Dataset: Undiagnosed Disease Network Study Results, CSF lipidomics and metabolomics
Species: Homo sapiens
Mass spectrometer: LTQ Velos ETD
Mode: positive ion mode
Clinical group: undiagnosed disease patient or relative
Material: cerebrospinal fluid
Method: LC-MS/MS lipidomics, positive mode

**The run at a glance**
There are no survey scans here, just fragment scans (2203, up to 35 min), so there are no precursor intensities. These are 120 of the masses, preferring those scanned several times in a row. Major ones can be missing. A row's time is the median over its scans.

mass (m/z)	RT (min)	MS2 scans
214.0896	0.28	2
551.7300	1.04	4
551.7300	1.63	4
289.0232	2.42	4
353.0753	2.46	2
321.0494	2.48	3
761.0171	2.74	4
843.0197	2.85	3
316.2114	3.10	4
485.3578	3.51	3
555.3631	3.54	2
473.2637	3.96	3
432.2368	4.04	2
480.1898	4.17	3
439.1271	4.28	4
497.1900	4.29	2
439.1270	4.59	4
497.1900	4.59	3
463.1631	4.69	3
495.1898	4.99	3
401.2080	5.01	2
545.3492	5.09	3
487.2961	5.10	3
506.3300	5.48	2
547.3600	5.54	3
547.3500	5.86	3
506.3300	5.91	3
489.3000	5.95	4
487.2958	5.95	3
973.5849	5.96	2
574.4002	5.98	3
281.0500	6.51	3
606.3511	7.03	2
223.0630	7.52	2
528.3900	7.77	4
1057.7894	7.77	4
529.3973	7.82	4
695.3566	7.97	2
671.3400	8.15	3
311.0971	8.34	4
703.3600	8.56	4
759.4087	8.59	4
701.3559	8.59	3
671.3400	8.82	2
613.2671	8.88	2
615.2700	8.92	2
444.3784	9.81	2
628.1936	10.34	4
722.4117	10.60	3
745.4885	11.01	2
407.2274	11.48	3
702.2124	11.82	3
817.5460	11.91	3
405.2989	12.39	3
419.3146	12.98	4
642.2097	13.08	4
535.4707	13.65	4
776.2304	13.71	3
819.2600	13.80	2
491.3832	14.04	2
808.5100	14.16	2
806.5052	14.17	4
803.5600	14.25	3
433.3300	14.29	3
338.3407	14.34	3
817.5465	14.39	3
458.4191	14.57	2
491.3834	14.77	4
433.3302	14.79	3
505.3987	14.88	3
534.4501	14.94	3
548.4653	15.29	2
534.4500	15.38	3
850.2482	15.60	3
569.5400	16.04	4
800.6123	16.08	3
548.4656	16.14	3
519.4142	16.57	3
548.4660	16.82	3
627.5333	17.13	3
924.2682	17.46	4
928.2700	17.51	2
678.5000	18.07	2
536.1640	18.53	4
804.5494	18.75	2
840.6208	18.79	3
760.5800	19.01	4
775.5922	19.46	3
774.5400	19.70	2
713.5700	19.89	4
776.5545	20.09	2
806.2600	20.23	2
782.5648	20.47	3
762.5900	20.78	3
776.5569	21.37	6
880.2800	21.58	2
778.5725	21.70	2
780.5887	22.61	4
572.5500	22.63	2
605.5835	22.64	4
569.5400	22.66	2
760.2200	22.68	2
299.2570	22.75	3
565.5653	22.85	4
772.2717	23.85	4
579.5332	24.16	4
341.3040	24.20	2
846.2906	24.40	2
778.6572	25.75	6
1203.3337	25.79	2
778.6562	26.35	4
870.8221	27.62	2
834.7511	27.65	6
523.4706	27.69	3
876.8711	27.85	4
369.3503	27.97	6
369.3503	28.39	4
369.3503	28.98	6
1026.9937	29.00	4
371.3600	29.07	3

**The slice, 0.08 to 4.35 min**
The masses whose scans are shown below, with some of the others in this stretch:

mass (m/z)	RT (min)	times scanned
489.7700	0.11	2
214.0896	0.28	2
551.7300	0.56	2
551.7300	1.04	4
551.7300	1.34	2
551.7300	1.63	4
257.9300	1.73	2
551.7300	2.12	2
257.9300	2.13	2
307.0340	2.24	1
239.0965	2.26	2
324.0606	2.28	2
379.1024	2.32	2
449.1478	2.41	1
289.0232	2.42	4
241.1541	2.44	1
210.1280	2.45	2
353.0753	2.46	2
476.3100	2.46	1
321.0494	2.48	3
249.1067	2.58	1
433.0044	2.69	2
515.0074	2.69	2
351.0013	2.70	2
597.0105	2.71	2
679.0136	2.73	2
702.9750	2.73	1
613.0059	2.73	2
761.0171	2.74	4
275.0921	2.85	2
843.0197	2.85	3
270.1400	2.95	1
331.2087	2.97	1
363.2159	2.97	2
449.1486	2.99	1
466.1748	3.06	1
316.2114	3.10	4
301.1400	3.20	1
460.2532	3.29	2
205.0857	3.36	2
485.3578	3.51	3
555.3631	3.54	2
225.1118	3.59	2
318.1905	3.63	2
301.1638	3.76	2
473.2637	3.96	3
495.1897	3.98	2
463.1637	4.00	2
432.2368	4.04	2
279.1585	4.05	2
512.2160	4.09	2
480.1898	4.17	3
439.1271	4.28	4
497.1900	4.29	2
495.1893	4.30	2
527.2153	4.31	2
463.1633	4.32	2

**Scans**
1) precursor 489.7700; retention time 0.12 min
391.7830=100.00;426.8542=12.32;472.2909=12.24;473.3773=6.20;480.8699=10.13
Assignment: Reads as inorganic or metal-containing ion. A better scan would help confirm this.

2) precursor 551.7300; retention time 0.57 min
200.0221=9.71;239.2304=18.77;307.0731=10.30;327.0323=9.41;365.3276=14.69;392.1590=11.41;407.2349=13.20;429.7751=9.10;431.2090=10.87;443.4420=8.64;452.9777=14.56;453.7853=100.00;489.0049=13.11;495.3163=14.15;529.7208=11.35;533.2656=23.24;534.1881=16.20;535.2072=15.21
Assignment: Reads as inorganic or metal-containing ion. A better scan would help confirm this.

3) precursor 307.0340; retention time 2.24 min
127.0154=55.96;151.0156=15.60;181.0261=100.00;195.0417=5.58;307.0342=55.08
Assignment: Best ion formula, uncertain: C7H17O9P2+. This ion alone may not settle the call.
Peaks:
127.0154 = C2H8O4P+ loss of C5H9O5P
151.0156 = C4H8O4P+ loss of C3H9O5P
181.0261 = C5H10O5P+ loss of C2H7O4P
195.0417 = C6H12O5P+ loss of CH5O4P
307.0342 = C7H17O9P2+ precursor

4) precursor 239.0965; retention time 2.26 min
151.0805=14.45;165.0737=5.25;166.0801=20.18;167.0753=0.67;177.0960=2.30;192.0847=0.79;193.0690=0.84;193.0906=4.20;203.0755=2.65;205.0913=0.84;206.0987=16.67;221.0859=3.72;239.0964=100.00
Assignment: Precursor loses H2O to 221.0859, 2 H2O to 203.0755, CH2O2 to 193.0906. No confident formula. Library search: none.

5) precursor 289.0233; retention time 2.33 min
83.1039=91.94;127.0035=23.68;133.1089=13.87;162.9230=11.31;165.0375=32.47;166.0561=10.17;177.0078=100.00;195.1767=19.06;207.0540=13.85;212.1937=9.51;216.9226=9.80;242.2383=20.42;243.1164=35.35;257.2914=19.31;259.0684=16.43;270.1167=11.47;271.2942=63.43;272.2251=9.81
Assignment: The ion is C7H15O8P2+. A better scan would help confirm this. Much of the strong signal is not assigned to this ion.

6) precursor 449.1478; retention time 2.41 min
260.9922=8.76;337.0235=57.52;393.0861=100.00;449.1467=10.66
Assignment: Precursor loses C4H8 to 393.0861. Formula candidates: C20H25N4O6S+, score 0.65. If right, neutral C20H24N4O6S, [M+H]+. Under C20H25N4O6S+: assigned product ions: 393.0861 C16H17N4O6S+, 337.0235 C12H9N4O6S+, 260.9922 C6H5N4O6S+. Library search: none.

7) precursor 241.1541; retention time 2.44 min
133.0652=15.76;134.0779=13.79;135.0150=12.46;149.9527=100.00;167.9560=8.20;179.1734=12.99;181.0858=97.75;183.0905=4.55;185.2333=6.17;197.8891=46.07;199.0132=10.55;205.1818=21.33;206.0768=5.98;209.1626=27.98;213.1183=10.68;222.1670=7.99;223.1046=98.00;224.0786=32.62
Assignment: Best ion formula, uncertain: C12H21N2O3+. Much of the strong signal is not assigned to this ion.

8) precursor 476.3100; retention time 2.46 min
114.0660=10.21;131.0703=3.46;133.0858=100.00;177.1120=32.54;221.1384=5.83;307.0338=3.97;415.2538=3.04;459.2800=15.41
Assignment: Low-mass fragments fit 133.0858 C6H13O3+, 114.0660 C4H8N3O+. Possible markers: 133.0858 (polyethylene glycol unit). Formula candidates: C22H48NNaO6P+, score 0.18. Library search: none.

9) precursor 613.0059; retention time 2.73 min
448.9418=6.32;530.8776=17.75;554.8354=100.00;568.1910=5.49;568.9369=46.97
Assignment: Reads as inorganic or metal-containing ion.

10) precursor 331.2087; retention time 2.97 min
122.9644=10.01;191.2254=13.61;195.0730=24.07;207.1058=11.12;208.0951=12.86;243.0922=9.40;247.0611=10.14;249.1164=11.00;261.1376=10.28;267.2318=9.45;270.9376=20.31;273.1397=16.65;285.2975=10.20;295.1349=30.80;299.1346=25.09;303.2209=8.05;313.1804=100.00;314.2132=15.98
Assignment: Best ion formula, uncertain: C15H32NaO6+. This ion alone may not settle the call.

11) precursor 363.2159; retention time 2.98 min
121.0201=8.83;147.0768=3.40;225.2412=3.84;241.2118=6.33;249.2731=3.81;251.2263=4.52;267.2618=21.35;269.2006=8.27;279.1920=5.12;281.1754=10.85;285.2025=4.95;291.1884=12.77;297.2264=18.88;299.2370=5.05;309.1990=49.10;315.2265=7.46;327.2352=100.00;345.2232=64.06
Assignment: The ion is C21H31O5+. A better scan would help confirm this. Much of the strong signal is not assigned to this ion.

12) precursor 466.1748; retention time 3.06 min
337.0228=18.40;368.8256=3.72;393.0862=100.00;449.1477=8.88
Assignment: Formula candidates: C28H24N3O4+, score 0.87. Under C28H24N3O4+: fragments: 449.1477 C28H21N2O4+, 393.0862 C24H13N2O4+. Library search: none.

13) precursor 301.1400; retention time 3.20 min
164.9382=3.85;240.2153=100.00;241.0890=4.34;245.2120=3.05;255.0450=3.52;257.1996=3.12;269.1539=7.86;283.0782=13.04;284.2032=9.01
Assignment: The ion is C16H22NaO4+. This ion alone may not settle the call.

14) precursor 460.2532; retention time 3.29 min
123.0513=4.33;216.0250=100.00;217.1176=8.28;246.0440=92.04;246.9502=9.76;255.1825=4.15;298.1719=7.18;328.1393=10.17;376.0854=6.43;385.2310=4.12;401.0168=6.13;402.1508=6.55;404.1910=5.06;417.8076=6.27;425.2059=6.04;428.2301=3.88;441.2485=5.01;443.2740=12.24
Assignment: Best ion formula, uncertain: C22H38NO9+. A better scan would help confirm this.

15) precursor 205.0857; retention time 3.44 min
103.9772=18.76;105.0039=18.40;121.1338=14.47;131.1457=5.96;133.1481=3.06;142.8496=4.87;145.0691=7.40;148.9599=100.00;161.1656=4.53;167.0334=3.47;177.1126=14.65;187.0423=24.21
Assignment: Best ion formula, uncertain: C12H13O3+. A better scan would help confirm this. Much of the strong signal is not assigned to this ion.

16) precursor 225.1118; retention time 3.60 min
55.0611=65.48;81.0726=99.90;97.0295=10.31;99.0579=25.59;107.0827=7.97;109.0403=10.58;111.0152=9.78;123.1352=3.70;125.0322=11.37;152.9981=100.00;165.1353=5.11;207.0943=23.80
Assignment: Best ion formula, uncertain: C12H17O4+. This spectrum alone may not be enough to confirm it. Much of the strong signal is not assigned to this ion.

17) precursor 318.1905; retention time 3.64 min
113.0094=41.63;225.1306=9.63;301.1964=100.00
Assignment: Best ion formula, uncertain: C15H28NO6+. A better scan would help confirm this. Much of the strong signal is not assigned to this ion.

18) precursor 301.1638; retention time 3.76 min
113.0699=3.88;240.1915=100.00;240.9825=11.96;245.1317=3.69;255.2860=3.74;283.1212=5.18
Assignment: Best ion formula, uncertain: C15H25O6+. This ion alone may not settle the call. Much of the strong signal is not assigned to this ion.

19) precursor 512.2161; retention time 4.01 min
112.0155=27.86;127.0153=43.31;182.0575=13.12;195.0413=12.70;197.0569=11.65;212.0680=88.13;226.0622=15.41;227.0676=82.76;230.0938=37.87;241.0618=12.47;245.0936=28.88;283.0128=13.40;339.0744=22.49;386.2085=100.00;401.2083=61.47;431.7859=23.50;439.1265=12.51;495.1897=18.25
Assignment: Precursor loses NH3 to 495.1897. Formula candidates: C21H40NO9P2+, score 0.89. Under C21H40NO9P2+: fragments: 495.1897 C21H37O9P2+, 439.1265 C17H29O9P2+, 401.2083 C20H34O6P+, 386.2085 C19H33NO5P+, 339.0744 C12H21O7P2+, 283.0128 C8H13O7P2+, 245.0936 C11H18O4P+, 241.0618 C11H14O4P+, 230.0938 C10H17NO3P+, 227.0676 C7H16O6P+, 226.0622 C10H13NO3P+, 212.0680 C6H15NO5P+, 197.0569 C6H14O5P+, 195.0413 C6H12O5P+, 182.0575 C5H13NO4P+, 127.0153 C2H8O4P+. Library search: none.

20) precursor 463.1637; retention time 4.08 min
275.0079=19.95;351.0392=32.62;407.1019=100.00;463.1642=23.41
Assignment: Precursor loses C4H8 to 407.1019. Formula candidates: C20H33O8P2+, score 0.32. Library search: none.

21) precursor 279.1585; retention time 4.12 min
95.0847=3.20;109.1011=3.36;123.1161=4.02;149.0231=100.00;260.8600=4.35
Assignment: Tentatively Dibutyl phthalate, CCCCOC(=O)c1ccccc1C(=O)OCCCC or a related isomer (C16H22O4, [M+H]+).
Peaks:
123.1161 = C9H15+ loss of C7H8O4
149.0231 = C8H5O3+ loss of C8H18O

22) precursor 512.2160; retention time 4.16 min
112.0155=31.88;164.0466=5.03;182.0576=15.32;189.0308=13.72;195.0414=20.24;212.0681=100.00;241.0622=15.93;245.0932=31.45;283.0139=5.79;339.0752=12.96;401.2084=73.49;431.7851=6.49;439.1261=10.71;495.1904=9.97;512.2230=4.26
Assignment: Formula candidates: C21H40NO9P2+, score 0.87. Under C21H40NO9P2+: fragment formulas: 495.1904 C21H37O9P2+, 439.1261 C17H29O9P2+, 401.2084 C20H34O6P+, 339.0752 C12H21O7P2+, 283.0139 C8H13O7P2+, 245.0932 C11H18O4P+, 241.0622 C11H14O4P+, 212.0681 C6H15NO5P+, 195.0414 C6H12O5P+, 189.0308 C7H10O4P+, 182.0576 C5H13NO4P+, 164.0466 C5H11NO3P+. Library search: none.

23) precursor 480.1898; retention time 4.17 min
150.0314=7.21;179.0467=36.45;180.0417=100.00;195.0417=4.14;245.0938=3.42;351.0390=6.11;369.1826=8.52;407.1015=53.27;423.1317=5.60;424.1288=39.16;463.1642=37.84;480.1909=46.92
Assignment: Precursor loses NH3 to 463.1642, C4H8 to 424.1288. Formula candidates: C20H36NO8P2+, score 0.47. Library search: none.

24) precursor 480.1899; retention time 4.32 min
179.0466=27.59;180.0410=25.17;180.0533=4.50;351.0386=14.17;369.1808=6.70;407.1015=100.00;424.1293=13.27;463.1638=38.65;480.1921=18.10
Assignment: Precursor loses NH3 to 463.1638, C4H8 to 424.1293. No confident formula. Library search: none.

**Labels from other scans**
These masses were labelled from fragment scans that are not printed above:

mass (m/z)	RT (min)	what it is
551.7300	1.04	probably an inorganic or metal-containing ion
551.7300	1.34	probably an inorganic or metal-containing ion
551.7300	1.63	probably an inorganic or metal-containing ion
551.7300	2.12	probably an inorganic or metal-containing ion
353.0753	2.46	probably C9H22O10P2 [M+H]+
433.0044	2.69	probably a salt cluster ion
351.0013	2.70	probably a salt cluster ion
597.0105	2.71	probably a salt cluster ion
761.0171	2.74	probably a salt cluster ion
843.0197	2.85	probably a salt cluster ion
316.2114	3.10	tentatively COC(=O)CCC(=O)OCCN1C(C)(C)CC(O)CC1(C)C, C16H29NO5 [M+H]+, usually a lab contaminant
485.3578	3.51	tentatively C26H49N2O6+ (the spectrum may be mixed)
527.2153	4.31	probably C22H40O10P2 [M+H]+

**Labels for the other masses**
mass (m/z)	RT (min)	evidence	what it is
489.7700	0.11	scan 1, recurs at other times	probably an inorganic or metal-containing ion (perhaps background, or a peak's tail)
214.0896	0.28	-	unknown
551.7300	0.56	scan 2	probably an inorganic or metal-containing ion
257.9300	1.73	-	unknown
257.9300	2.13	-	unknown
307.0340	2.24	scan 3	tentatively C7H17O9P2+
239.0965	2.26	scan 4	unknown
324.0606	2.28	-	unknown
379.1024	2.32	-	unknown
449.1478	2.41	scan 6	unknown
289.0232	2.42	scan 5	probably C7H15O8P2+ (the spectrum may be mixed)
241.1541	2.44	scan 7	tentatively C12H21N2O3+ (the spectrum may be mixed)
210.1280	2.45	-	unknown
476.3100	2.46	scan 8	unknown
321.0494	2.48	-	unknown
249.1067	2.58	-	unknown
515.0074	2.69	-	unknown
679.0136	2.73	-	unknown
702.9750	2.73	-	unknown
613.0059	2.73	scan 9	probably an inorganic or metal-containing ion
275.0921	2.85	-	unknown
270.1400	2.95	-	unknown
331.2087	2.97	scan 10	tentatively C15H32NaO6+
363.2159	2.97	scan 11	probably C21H31O5+ (the spectrum may be mixed)
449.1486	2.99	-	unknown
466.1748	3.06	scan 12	unknown
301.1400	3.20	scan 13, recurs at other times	probably C16H22NaO4+ (perhaps background, or a peak's tail)
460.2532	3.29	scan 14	tentatively C22H38NO9+
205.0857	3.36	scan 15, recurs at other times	tentatively C12H13O3+ (the spectrum may be mixed) (perhaps background, or a peak's tail)
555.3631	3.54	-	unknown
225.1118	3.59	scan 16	tentatively C12H17O4+ (the spectrum may be mixed)
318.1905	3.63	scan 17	tentatively C15H28NO6+ (the spectrum may be mixed)
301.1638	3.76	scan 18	tentatively C15H25O6+ (the spectrum may be mixed)
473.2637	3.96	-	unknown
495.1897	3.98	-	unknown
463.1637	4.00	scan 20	unknown
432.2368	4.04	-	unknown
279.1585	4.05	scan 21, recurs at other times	tentatively Dibutyl phthalate or an isomer, C16H22O4 [M+H]+, usually a lab contaminant (perhaps background, or a peak's tail)
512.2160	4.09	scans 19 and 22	unknown
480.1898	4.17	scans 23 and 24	unknown
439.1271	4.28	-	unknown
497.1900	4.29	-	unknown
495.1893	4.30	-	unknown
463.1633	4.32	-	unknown